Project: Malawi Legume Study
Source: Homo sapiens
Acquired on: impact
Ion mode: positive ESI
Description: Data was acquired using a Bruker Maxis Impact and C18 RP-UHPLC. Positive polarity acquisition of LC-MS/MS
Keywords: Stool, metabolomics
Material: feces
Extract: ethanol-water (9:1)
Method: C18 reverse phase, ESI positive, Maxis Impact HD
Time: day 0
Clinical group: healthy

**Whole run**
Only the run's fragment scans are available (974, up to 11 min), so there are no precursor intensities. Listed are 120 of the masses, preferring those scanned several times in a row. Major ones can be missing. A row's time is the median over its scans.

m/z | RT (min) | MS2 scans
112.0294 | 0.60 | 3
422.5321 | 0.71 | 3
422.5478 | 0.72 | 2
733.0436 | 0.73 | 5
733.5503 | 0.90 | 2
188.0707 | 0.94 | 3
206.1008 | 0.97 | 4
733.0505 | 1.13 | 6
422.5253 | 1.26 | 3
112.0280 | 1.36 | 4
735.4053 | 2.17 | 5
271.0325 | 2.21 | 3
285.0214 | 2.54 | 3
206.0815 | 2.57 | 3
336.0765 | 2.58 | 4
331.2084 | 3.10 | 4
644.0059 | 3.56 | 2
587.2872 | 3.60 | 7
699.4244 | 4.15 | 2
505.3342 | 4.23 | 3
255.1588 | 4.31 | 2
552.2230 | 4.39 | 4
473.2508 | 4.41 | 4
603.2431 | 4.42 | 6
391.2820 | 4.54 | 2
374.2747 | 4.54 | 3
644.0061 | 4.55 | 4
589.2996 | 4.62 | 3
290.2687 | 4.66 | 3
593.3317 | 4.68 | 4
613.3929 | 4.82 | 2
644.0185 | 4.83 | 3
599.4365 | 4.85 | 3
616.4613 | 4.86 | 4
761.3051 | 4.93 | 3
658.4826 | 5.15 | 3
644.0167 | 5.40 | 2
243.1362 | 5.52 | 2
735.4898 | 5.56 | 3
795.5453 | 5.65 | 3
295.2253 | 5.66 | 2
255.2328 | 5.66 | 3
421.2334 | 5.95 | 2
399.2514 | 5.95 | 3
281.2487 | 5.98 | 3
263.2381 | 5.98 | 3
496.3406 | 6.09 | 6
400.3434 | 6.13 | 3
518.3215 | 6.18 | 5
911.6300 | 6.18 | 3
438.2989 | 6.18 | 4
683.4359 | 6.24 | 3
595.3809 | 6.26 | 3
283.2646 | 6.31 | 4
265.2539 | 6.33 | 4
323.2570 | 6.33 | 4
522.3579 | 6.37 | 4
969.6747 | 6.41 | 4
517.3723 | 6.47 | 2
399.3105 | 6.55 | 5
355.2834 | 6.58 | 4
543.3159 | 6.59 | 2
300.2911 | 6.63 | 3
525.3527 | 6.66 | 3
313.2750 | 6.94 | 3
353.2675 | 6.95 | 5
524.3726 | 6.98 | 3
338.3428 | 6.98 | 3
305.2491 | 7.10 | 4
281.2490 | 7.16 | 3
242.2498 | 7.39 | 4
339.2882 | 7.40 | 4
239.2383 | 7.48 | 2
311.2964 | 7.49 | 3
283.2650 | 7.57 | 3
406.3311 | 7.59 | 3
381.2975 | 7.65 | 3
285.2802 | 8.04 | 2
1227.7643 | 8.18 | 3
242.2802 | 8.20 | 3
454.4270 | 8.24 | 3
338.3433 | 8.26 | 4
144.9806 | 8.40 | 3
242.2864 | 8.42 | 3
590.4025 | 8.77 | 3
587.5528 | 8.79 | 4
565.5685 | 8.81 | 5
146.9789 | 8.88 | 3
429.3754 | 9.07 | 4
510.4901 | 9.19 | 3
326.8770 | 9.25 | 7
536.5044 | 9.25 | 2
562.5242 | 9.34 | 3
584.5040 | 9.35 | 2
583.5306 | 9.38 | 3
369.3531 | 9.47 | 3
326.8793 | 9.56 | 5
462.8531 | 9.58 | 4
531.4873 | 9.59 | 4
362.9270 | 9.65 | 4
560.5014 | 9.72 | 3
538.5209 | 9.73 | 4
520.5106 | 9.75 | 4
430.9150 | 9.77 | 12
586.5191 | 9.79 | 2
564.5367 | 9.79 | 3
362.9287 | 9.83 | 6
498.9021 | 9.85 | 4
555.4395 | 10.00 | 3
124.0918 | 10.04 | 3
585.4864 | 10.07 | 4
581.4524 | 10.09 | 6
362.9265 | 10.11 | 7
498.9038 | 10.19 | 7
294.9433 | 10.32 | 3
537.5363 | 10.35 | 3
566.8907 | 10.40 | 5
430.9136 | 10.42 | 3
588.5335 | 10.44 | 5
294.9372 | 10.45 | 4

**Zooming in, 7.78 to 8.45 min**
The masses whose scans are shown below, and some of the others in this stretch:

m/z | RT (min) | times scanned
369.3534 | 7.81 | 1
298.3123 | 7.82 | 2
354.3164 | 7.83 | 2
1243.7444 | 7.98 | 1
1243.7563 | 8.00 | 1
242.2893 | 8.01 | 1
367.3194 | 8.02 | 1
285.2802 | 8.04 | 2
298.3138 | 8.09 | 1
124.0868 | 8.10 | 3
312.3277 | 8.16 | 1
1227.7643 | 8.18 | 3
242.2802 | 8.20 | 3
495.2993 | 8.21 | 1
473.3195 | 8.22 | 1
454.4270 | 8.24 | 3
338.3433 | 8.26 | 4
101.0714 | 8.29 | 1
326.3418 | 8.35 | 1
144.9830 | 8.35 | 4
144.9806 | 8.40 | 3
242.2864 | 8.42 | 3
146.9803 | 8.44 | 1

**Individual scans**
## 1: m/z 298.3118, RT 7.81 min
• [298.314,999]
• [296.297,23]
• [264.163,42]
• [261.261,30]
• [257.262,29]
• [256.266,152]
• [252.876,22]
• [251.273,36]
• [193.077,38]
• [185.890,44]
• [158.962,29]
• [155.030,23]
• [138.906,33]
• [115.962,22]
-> Mass differences fit C3H6 to 256.266. Tentative formulas, best first: C19H40NO+, score 0.37.

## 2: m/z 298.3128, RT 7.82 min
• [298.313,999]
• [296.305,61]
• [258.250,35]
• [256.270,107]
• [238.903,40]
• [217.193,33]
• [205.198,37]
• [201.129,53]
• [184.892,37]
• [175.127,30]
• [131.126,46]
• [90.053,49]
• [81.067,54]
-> The ion is C19H40NO+. This scan alone may not settle the call.

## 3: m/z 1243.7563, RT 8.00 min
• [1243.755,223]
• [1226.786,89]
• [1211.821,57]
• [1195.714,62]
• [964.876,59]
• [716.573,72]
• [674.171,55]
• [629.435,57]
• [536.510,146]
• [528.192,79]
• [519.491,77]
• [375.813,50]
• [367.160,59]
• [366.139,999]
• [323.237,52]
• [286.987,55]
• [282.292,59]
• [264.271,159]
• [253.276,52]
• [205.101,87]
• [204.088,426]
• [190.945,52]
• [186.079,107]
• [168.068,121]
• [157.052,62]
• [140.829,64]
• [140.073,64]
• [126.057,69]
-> Ion formula probably C60H111N2O24+. Estimated probability 0.66. Likely class: Sphingolipids.
Chance of each structure for C60H110N2O24 [M+H]+:
32% GA1 t18:0/16:1, CCCCCCCCCC=CCCCCC(=O)NC(COC1OC(CO)C(OC2OC(CO)C(OC3OC(CO)C(O)C(OC4OC(CO)C(O)C(O)C4O)C3NC(C)=O)C(O)C2O)C(O)C1O)C(O)C(O)CCCCCCCCCCCCCC
24% Gb4Cer t18:0/16:1, CCCCCCC=CCCCCCCCC(=O)NC(COC1OC(CO)C(OC2OC(CO)C(OC3OC(CO)C(O)C(OC4OC(CO)C(O)C(O)C4NC(C)=O)C3O)C(O)C2O)C(O)C1O)C(O)C(O)CCCCCCCCCCCCCC
5% iGb4Cer t18:0/16:1, CCCCCCC=CCCCCCCCC(=O)NC(COC1OC(CO)C(OC2OC(CO)C(O)C(OC3OC(CO)C(O)C(OC4OC(CO)C(O)C(O)C4NC(C)=O)C3O)C2O)C(O)C1O)C(O)C(O)CCCCCCCCCCCCCC
39% not listed

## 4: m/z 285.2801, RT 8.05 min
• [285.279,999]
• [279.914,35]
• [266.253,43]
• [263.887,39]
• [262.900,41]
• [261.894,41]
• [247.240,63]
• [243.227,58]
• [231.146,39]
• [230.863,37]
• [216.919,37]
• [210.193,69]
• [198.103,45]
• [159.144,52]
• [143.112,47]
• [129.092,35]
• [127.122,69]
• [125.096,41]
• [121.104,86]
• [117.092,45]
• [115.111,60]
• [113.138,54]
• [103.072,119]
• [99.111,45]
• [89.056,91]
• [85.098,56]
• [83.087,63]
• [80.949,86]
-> The ion is C18H37O2+. This scan alone may not settle the call.

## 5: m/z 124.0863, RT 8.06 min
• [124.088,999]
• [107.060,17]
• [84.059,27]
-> Mass differences fit NH3 to 107.060. Ion formula probably C6H10N3+. This scan alone may not settle the call.

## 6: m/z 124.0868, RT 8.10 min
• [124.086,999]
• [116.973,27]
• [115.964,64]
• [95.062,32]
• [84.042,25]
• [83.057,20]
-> Ion formula probably C6H10N3+.

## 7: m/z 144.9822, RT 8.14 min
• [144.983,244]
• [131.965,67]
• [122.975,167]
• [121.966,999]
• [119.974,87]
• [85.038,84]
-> Ion formula probably C5H2N2NaS+. This scan alone may not settle the call. Much of the strong signal is not assigned to this ion.

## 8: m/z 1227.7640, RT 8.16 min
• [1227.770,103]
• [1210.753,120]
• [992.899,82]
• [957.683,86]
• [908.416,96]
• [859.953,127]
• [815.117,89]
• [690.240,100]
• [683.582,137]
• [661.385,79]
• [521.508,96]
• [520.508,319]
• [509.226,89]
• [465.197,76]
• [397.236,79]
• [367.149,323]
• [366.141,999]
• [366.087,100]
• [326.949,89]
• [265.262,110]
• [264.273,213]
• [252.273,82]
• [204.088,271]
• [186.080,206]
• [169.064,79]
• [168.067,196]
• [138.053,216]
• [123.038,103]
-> Fragment formulas: 366.141 C14H24NO10+, 204.088 C8H14NO5+, 168.067 C8H10NO3+. Ion formula probably C60H111N2O23+. Estimated probability 0.76. Likely class: Sphingolipids.
Chance of each structure for C60H110N2O23 [M+H]+:
21% Gb4Cer d18:1/16:0, CCCCCCCCCCCCCC=CC(O)C(COC1OC(CO)C(OC2OC(CO)C(OC3OC(CO)C(O)C(OC4OC(CO)C(O)C(O)C4NC(C)=O)C3O)C(O)C2O)C(O)C1O)NC(=O)CCCCCCCCCCCCCCC
9% GA1 d18:1/16:0, CCCCCCCCCCCCCC=CC(O)C(COC1OC(CO)C(OC2OC(CO)C(OC3OC(CO)C(O)C(OC4OC(CO)C(O)C(O)C4O)C3NC(C)=O)C(O)C2O)C(O)C1O)NC(=O)CCCCCCCCCCCCCCC
4% iGb4Cer d18:1/16:0, CCCCCCCCCCCCCC=CC(O)C(COC1OC(CO)C(OC2OC(CO)C(O)C(OC3OC(CO)C(O)C(OC4OC(CO)C(O)C(O)C4NC(C)=O)C3O)C2O)C(O)C1O)NC(=O)CCCCCCCCCCCCCCC
4% Gb4Cer d18:0/16:1, CCCCCCC=CCCCCCCCC(=O)NC(COC1OC(CO)C(OC2OC(CO)C(OC3OC(CO)C(O)C(OC4OC(CO)C(O)C(O)C4NC(C)=O)C3O)C(O)C2O)C(O)C1O)C(O)CCCCCCCCCCCCCCC
4% GA1 d18:0/28:5, CCCCCCC=CCCCCCCCC(=O)NC(COC1OC(CO)C(OC2OC(CO)C(OC3OC(CO)C(O)C(OC4OC(CO)C(O)C(O)C4O)C3NC(C)=O)C(O)C2O)C(O)C1O)C(O)CCCCCCCCCCCCCCC
58% not listed

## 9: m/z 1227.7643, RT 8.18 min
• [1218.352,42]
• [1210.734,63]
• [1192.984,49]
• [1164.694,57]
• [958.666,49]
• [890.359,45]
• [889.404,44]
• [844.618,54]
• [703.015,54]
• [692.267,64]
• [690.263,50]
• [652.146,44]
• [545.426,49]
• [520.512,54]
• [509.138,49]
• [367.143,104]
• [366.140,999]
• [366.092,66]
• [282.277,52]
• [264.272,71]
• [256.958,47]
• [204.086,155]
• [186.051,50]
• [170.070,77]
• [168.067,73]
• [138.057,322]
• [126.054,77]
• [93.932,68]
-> Ion formula probably C60H111N2O23+. Estimated probability 0.66.

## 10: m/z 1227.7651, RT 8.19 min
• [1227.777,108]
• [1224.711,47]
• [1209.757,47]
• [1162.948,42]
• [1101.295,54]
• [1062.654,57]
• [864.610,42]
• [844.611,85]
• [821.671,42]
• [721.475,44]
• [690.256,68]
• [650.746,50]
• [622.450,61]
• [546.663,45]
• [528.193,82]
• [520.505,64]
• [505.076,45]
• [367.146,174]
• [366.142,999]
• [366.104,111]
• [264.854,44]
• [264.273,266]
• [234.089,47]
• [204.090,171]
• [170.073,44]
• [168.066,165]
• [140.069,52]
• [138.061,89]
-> Ion formula probably C60H111N2O23+. Estimated probability 0.59.
Chance of each structure for C60H110N2O23 [M+H]+:
16% GA1 d18:1/16:0, CCCCCCCCCCCCCC=CC(O)C(COC1OC(CO)C(OC2OC(CO)C(OC3OC(CO)C(O)C(OC4OC(CO)C(O)C(O)C4O)C3NC(C)=O)C(O)C2O)C(O)C1O)NC(=O)CCCCCCCCCCCCCCC
10% Gb4Cer d18:1/16:0, CCCCCCCCCCCCCC=CC(O)C(COC1OC(CO)C(OC2OC(CO)C(OC3OC(CO)C(O)C(OC4OC(CO)C(O)C(O)C4NC(C)=O)C3O)C(O)C2O)C(O)C1O)NC(=O)CCCCCCCCCCCCCCC
74% not listed

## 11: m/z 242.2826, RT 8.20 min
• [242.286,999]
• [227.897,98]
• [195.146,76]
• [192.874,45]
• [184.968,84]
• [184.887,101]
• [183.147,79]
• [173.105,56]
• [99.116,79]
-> The ion is C16H36N+. This scan alone may not settle the call.

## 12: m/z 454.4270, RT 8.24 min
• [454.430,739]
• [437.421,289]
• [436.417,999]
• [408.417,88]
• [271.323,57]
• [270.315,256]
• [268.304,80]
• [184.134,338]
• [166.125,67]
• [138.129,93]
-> Mass differences fit H2O to 436.417. Tentative formulas, best first: C28H56NO3+, score 0.94. Top candidate: [M+H]+ of C28H55NO3. Assuming C28H56NO3+: peaks explained: 436.417 C28H54NO2+, 270.315 C18H40N+, 184.134 C10H18NO2+.

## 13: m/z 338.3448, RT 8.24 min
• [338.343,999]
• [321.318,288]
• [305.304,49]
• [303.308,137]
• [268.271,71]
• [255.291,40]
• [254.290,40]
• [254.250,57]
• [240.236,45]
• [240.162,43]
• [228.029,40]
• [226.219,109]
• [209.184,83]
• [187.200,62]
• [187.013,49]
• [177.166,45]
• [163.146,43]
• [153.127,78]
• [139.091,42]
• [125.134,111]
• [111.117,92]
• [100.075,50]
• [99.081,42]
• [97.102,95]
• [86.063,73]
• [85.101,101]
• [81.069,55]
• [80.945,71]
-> Mass differences fit NH3 to 321.318, H2O + NH3 to 303.308. The ion is C22H44NO+. This scan alone may not settle the call.

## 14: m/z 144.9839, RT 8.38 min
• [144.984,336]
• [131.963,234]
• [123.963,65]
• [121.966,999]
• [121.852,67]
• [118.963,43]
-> Ion formula probably C5H2N2NaS+. This scan alone may not settle the call. Much of the strong signal is not assigned to this ion.

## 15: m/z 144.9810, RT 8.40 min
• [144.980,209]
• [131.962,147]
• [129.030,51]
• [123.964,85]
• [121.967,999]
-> Reads as inorganic or metal-containing ion. Estimated probability 0.80.

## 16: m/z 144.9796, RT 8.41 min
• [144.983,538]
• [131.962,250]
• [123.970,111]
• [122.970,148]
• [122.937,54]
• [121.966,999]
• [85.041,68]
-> Reads as inorganic or metal-containing ion. This scan alone may not settle the call. Estimated probability 0.56.

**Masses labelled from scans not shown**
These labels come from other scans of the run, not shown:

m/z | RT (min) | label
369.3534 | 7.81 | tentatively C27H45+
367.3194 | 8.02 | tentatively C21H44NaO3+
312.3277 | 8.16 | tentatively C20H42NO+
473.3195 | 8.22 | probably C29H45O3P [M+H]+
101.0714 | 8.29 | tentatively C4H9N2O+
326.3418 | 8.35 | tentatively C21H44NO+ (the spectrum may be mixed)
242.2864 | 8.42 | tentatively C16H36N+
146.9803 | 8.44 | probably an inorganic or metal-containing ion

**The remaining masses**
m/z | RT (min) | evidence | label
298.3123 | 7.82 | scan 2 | probably C19H40NO+
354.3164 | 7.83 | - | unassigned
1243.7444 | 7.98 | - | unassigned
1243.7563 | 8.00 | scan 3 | tentatively C60H111N2O24+
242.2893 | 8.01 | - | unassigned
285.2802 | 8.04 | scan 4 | probably C18H37O2+
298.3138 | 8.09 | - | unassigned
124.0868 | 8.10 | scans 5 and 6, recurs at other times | tentatively C6H10N3+ (perhaps background, or a peak's tail)
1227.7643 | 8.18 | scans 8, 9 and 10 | tentatively C60H111N2O23+
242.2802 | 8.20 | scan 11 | probably C16H36N+
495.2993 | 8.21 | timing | probably [M+Na]+ of the molecule that gives 473.3195 (C29H45O3P)
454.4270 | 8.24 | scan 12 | unassigned
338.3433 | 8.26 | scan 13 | probably C22H44NO+
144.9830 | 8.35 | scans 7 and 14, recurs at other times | tentatively C5H2N2NaS+ (the spectrum may be mixed) (perhaps background, or a peak's tail)
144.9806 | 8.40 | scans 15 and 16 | probably an inorganic or metal-containing ion

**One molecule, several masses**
- At 8.22 min, 2 masses probably come from one molecule, C29H45O3P: 473.3195 [M+H]+ and 495.2993 [M+Na]+.